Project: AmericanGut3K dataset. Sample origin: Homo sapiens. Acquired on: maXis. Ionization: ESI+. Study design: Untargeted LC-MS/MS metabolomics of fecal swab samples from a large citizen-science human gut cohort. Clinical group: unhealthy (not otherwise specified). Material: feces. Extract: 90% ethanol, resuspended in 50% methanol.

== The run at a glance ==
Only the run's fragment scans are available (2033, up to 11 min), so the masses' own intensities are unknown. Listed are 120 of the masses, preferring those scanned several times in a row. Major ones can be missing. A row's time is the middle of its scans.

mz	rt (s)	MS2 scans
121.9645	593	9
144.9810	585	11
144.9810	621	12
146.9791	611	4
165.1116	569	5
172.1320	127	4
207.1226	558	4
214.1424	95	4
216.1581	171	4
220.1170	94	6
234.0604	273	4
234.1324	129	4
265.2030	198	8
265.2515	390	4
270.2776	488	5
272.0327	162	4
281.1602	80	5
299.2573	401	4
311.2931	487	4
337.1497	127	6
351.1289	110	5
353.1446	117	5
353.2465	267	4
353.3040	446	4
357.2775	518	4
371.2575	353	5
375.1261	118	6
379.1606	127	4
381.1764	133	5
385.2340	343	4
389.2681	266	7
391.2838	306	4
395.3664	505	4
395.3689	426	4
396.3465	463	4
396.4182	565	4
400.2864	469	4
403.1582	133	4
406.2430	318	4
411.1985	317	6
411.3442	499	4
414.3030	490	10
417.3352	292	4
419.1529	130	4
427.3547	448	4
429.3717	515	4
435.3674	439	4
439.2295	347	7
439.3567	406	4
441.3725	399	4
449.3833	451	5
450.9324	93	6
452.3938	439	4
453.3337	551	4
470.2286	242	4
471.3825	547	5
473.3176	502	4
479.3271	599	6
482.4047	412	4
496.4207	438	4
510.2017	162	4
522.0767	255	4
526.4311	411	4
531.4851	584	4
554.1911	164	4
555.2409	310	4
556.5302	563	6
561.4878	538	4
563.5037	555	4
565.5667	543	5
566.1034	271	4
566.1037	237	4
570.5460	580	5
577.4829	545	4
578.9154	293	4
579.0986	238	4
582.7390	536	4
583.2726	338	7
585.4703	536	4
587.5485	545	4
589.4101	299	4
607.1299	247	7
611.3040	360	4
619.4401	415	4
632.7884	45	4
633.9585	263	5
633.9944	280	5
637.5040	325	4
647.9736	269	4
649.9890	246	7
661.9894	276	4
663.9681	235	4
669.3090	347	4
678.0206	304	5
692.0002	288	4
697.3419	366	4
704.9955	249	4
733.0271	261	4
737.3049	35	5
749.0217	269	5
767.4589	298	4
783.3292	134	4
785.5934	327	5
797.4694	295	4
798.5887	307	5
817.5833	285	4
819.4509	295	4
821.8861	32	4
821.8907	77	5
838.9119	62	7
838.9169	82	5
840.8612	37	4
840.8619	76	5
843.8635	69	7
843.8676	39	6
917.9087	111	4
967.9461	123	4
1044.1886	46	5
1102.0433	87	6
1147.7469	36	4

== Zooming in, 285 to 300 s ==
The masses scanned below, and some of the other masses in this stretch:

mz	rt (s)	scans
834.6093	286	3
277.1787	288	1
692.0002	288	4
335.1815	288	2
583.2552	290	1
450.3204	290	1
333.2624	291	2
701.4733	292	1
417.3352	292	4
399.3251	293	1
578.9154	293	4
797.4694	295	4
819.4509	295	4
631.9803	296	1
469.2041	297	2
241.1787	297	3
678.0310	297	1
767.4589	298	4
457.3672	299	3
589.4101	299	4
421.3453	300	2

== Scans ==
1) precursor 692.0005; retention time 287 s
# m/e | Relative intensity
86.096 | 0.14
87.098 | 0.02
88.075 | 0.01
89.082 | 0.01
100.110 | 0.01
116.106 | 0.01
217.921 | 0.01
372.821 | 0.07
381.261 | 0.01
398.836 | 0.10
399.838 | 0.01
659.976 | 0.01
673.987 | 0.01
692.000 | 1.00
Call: Small ions: 88.075 C4H10NO+, 86.096 C5H12N+. Possible markers: 86.096 (leucine or isoleucine immonium).

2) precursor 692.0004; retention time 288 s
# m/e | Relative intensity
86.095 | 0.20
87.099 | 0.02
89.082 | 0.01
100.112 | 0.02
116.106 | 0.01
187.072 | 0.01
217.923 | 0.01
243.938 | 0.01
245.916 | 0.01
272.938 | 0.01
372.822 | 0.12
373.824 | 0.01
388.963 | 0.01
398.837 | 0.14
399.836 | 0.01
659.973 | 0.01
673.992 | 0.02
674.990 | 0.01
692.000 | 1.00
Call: Small ions: 100.112 C6H14N+, 86.095 C5H12N+. Possible markers: 86.095 (leucine or isoleucine immonium).

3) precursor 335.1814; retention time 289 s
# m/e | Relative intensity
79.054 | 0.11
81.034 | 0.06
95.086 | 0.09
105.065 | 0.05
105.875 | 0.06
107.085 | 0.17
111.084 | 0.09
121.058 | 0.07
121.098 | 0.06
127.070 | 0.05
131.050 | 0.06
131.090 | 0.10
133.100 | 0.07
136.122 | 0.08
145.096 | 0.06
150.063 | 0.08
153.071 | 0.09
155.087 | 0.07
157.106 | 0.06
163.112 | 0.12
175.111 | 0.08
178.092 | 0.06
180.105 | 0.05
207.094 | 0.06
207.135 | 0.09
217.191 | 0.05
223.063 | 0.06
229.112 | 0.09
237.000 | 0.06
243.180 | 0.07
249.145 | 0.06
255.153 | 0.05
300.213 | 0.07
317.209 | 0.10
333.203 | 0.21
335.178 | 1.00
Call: Ion formula probably C17H28NaO5+. The call may need more than this one scan.

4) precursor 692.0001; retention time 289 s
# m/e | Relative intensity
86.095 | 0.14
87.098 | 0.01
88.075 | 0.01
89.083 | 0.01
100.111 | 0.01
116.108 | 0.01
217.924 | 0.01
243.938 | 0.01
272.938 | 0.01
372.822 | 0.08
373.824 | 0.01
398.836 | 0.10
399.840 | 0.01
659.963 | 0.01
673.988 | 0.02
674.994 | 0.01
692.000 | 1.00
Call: Mass differences fit H2O to 673.988. Small ions: 86.095 C5H12N+. Possible markers: 86.095 (leucine or isoleucine immonium).

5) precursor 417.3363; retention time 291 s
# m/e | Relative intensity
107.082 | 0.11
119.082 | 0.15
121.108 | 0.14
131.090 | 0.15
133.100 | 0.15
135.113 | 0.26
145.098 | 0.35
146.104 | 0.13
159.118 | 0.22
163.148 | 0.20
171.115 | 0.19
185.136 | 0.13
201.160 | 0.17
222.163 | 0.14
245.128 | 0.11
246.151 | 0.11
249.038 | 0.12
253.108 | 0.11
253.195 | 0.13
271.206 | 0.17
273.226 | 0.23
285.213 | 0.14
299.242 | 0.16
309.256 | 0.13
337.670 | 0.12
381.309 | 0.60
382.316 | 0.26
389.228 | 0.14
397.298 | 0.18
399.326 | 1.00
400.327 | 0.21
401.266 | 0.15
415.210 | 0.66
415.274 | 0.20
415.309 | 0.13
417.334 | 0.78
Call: The ion is C27H45O3+. This scan alone may not settle the call. Much of the strong signal is not assigned to this ion.

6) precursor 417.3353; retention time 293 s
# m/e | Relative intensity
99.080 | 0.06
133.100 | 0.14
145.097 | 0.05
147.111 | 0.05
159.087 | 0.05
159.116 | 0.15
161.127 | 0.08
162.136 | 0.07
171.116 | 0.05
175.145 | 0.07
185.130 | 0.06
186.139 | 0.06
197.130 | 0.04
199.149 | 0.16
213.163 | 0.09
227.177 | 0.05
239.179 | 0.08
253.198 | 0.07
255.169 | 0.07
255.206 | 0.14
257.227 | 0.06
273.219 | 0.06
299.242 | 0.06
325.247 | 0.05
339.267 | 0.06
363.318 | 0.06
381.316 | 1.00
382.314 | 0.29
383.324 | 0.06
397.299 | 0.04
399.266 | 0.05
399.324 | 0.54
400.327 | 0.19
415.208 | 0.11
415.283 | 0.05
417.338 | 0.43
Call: The ion is C27H45O3+. This scan alone may not settle the call.

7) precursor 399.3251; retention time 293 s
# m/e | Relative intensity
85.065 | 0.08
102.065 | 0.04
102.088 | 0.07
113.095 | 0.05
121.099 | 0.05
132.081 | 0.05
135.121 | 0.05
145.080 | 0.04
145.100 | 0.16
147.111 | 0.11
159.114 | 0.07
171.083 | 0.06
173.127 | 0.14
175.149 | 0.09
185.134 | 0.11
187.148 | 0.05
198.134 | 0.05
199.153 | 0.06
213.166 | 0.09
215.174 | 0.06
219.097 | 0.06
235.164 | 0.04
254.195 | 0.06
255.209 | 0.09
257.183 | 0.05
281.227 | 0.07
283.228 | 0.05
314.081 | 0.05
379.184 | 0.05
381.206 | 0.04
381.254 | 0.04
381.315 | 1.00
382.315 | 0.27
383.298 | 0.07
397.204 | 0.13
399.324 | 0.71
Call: The ion is C27H43O2+. Class: Steroids and steroid derivatives.
Possible structures (probability):
  0.05 CCCCC#CC(C)(O)C1CCC2C3CC=C4CC(O)CCC4(C)C3CCC21C as [M+H]+
  0.04 Secalciferol, C=C1CCC(O)CC1=CC=C1CCCC2(C)C1CCC2C(C)CCC(O)C(C)(C)O as [M+H-H2O]+
  0.04 CC(C)C(=O)C=CC(C)C1CCC2C3CC=C4CCC(O)CC4(C)C3CCC12C as [M+H]+
  0.87 none of these
Fragment ions:
  399.324 = C27H43O2+ precursor
  381.315 = C27H41O+ (loss of H2O)
  255.209 = C19H27+
  159.114 = C12H15+
  145.100 = C11H13+
  121.099 = C9H13+
  113.095 = C7H13O+
  85.065 = C5H9O+

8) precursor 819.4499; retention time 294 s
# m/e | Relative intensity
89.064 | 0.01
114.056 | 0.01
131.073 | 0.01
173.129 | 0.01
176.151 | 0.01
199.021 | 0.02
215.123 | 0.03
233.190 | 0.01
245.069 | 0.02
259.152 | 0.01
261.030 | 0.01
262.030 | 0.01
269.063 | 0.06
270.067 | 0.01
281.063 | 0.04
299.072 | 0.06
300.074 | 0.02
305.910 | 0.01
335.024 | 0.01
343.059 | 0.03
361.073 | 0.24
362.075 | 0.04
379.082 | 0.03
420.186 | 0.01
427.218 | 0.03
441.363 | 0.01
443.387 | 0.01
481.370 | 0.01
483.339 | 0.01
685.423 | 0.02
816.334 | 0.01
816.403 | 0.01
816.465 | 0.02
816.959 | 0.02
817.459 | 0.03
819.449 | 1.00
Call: C42H68NaO14+; most likely C42H68O14 as [M+Na]+. No structure assigned.
Possible structures for C42H68O14 [M+Na]+ (probability):
  0.44 Soyasaponin III, CC1(C)CC(O)C2(C)CCC3(C)C(=CCC4C5(C)CCC(OC6OC(C(=O)O)C(O)C(O)C6OC6OC(CO)C(O)C(O)C6O)C(C)(CO)C5CCC43C)C2C1
  0.06 CC1(C)CC2C3=CCC4C5(C)CCC(OC6OC(C(=O)O)C(O)C(O)C6OC6OC(CO)C(O)C(O)C6O)C(C)(CO)C5CCC4(C)C3(C)CCC2(C)CC1O
  0.06 CC1(C)CCC2(CO)C(O)CC3(C)C(=CCC4C5(C)CCC(OC6OC(C(=O)O)C(O)C(O)C6OC6OC(CO)C(O)C(O)C6O)C(C)(C)C5CCC43C)C2C1
  0.05 CC1(C)CCC2(C(=O)O)CCC3(C)C(CCC4C5(C)CCCC(C)(OC6OC(C(=O)O)C(O)C(O)C6OC6OC(CO)C(O)C(O)C6O)C5CCC43C)C2(C)C1
  0.39 none of these
Fragment ions:
  819.449 = C42H68NaO14+ precursor
  483.339 = C29H48NaO4+
  481.370 = C25H53O8+
  443.387 = C30H51O2+
  269.063 = C12H13O7+
  233.190 = C16H25O+
  215.123 = C9H20NaO4+

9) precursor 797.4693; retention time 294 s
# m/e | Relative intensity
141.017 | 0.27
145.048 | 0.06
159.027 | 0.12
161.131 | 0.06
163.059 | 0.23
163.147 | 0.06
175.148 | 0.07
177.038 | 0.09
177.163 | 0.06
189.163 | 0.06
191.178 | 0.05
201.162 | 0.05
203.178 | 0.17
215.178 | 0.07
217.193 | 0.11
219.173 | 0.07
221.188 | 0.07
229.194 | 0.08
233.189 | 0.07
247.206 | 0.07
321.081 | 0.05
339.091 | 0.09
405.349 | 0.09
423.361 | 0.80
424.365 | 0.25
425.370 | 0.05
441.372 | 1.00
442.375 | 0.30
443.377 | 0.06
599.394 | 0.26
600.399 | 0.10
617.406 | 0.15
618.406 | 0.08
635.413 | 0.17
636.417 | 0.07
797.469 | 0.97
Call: Elutes with scan 8, and the two masses fit one molecule, C42H68O14, as [M+Na]+ there and [M+H]+ here. From this scan alone: Mass differences fit C6H10O5 to 635.413, C6H12O6 to 617.406. Small ions: 163.147 C12H19+, 161.131 C12H17+.

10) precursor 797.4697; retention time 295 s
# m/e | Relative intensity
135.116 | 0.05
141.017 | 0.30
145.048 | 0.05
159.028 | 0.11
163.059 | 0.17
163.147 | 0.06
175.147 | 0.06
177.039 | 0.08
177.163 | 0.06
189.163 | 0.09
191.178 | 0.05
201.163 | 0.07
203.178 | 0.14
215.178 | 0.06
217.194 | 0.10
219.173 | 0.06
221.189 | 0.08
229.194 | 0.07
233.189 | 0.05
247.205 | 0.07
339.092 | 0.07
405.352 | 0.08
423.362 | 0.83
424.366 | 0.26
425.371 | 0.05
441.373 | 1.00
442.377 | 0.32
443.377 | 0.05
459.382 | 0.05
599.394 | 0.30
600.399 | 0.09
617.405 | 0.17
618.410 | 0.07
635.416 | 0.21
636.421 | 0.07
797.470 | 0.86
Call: Comes out with scan 8, and together they fit one molecule, C42H68O14, as [M+Na]+ there and [M+H]+ here. Going by this scan only: Mass differences fit C6H10O5 to 635.416, C6H12O6 to 617.405. Small ions: 163.147 C12H19+.

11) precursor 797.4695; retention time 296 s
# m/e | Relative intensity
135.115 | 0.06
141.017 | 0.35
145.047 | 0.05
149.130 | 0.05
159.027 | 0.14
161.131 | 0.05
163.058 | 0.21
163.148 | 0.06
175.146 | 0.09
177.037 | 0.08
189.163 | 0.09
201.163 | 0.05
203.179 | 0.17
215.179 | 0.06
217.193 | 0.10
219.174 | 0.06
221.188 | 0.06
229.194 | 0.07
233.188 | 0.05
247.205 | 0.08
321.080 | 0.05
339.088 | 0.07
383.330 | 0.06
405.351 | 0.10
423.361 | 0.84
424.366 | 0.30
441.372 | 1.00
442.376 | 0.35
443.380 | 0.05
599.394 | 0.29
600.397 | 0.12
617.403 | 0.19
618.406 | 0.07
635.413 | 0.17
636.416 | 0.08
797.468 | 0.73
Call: Appears at about the same time as scan 8, and together they fit one molecule, C42H68O14, as [M+Na]+ there and [M+H]+ here. [M+H]+ of C42H68O14; a weak lead is Soyasaponin III, CC1(C)CC(O)C2(C)CCC3(C)C(=CCC4C5(C)CCC(OC6OC(C(=O)O)C(O)C(O)C6OC6OC(CO)C(O)C(O)C6O)C(C)(CO)C5CCC43C)C2C1 or something close to it. Class: Prenol lipids.
Fragment ions:
  797.468 = C42H69O14+ precursor
  635.413 = C36H59O9+
  441.372 = C30H49O2+
  423.361 = C30H47O+
  405.351 = C30H45+
  383.330 = C27H43O+
  339.088 = C12H19O11+
  321.080 = C12H17O10+
  247.205 = C17H27O+
  233.188 = C16H25O+
  229.194 = C17H25+
  221.188 = C15H25O+
  219.174 = C15H23O+
  217.193 = C16H25+
  215.179 = C16H23+
  203.179 = C15H23+
  201.163 = C15H21+
  189.163 = C14H21+
  177.037 = C6H9O6+
  175.146 = C13H19+
  163.058 = C6H11O5+
  161.131 = C12H17+
  159.027 = C6H7O5+
  149.130 = C11H17+
  141.017 = C6H5O4+
  135.115 = C10H15+

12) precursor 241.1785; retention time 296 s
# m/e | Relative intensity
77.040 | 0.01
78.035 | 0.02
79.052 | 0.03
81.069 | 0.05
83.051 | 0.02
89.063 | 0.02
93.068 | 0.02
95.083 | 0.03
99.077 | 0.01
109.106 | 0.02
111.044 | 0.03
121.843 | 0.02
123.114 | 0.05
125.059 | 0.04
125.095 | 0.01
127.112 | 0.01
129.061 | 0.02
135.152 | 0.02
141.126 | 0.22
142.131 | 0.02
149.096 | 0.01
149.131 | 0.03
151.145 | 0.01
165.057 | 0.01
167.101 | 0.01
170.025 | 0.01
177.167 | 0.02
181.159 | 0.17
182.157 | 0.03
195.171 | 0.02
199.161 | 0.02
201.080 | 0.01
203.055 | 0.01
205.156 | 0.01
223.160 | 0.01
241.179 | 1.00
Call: The ion is C14H25O3+. This scan alone may not settle the call.
Fragment ions:
  241.179 = C14H25O3+ precursor
  205.156 = C14H21O+ (loss of 2 H2O)
  149.131 = C11H17+ (loss of C3H8O3)
  141.126 = C9H17O+
  125.095 = C8H13O+
  125.059 = C7H9O2+
  111.044 = C6H7O2+
  93.068 = C7H9+
  81.069 = C6H9+

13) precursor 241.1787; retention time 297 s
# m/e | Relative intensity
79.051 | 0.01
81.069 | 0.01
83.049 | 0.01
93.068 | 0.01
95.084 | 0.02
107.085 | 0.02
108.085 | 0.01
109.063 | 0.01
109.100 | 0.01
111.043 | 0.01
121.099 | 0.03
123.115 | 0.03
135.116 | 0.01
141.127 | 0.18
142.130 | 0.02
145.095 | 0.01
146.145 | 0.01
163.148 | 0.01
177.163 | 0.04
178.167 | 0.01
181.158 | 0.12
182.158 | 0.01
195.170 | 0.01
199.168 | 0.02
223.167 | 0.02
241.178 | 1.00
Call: The ion is C14H25O3+.
Fragment ions:
  241.178 = C14H25O3+ precursor
  223.167 = C14H23O2+ (loss of H2O)
  199.168 = C12H23O2+ (loss of C2H2O)
  181.158 = C12H21O+ (loss of C2H4O2)
  177.163 = C13H21+ (loss of CH2O2 + H2O)
  163.148 = C12H19+ (loss of C2H6O3)
  141.127 = C9H17O+
  135.116 = C10H15+
  123.115 = C9H15+
  121.099 = C9H13+
  111.043 = C6H7O2+
  107.085 = C8H11+
  95.084 = C7H11+
  93.068 = C7H9+
  83.049 = C5H7O+
  81.069 = C6H9+

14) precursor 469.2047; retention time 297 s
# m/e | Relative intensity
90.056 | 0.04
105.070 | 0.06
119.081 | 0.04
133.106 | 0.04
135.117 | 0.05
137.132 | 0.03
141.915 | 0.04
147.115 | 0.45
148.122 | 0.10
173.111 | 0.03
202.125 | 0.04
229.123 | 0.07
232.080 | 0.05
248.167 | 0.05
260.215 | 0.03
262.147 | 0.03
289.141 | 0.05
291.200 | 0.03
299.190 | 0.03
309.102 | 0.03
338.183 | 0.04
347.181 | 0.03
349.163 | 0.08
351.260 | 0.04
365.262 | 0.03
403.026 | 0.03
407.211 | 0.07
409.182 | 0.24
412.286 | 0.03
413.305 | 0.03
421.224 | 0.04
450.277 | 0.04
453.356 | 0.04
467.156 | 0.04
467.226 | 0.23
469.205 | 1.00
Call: Mass differences fit C2H4O2 to 409.182, C6H12O6 to 289.141. Small ions: 147.115 C11H15+, 137.132 C10H17+, 135.117 C10H15+, 105.070 C8H9+.

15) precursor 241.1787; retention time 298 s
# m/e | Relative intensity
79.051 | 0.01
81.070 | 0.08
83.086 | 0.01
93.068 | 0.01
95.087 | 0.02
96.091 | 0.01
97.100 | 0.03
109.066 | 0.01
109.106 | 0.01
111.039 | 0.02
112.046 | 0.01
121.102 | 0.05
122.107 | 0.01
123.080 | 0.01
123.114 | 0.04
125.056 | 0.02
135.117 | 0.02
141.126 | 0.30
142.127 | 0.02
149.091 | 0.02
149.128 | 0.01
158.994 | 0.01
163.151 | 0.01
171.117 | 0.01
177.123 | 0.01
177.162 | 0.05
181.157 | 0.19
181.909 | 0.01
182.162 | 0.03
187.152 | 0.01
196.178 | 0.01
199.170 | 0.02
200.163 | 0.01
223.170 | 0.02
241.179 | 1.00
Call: The ion is C14H25O3+. This scan alone may not settle the call.
Fragment ions:
  241.179 = C14H25O3+ precursor
  181.157 = C12H21O+ (loss of C2H4O2)
  177.162 = C13H21+ (loss of CH2O2 + H2O)
  141.126 = C9H17O+
  135.117 = C10H15+
  97.100 = C7H13+
  81.070 = C6H9+

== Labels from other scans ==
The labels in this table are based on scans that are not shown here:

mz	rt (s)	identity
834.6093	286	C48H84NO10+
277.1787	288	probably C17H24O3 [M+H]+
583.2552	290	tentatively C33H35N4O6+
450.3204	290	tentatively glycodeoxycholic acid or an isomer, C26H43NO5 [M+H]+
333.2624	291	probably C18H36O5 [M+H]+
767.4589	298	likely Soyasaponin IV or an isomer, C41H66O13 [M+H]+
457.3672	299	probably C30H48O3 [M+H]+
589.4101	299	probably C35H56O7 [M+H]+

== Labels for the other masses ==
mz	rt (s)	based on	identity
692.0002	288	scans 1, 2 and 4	unlabelled
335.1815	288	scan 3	tentatively C17H28NaO5+
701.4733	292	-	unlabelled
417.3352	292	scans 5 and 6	probably C27H45O3+ (the spectrum may be mixed)
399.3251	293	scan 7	C27H43O2+
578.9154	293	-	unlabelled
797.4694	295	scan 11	tentatively Soyasaponin III or an isomer, C42H68O14 [M+H]+
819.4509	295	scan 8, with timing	probably [M+Na]+ of the molecule that gives 797.4694 (tentatively Soyasaponin III or an isomer)
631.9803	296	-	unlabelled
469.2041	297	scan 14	unlabelled
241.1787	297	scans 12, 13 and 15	probably C14H25O3+
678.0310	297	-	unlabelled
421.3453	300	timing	probably [M+H-2H2O]+ of the molecule that gives 457.3672 (C30H48O3)

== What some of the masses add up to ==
- At 295 s, 2 masses probably come from one molecule, tentatively Soyasaponin III or an isomer (C42H68O14): 797.4694 [M+H]+ and 819.4509 [M+Na]+.
- At 299 s, 2 masses probably come from one molecule, C30H48O3: 457.3672 [M+H]+ and 421.3453 [M+H-2H2O]+.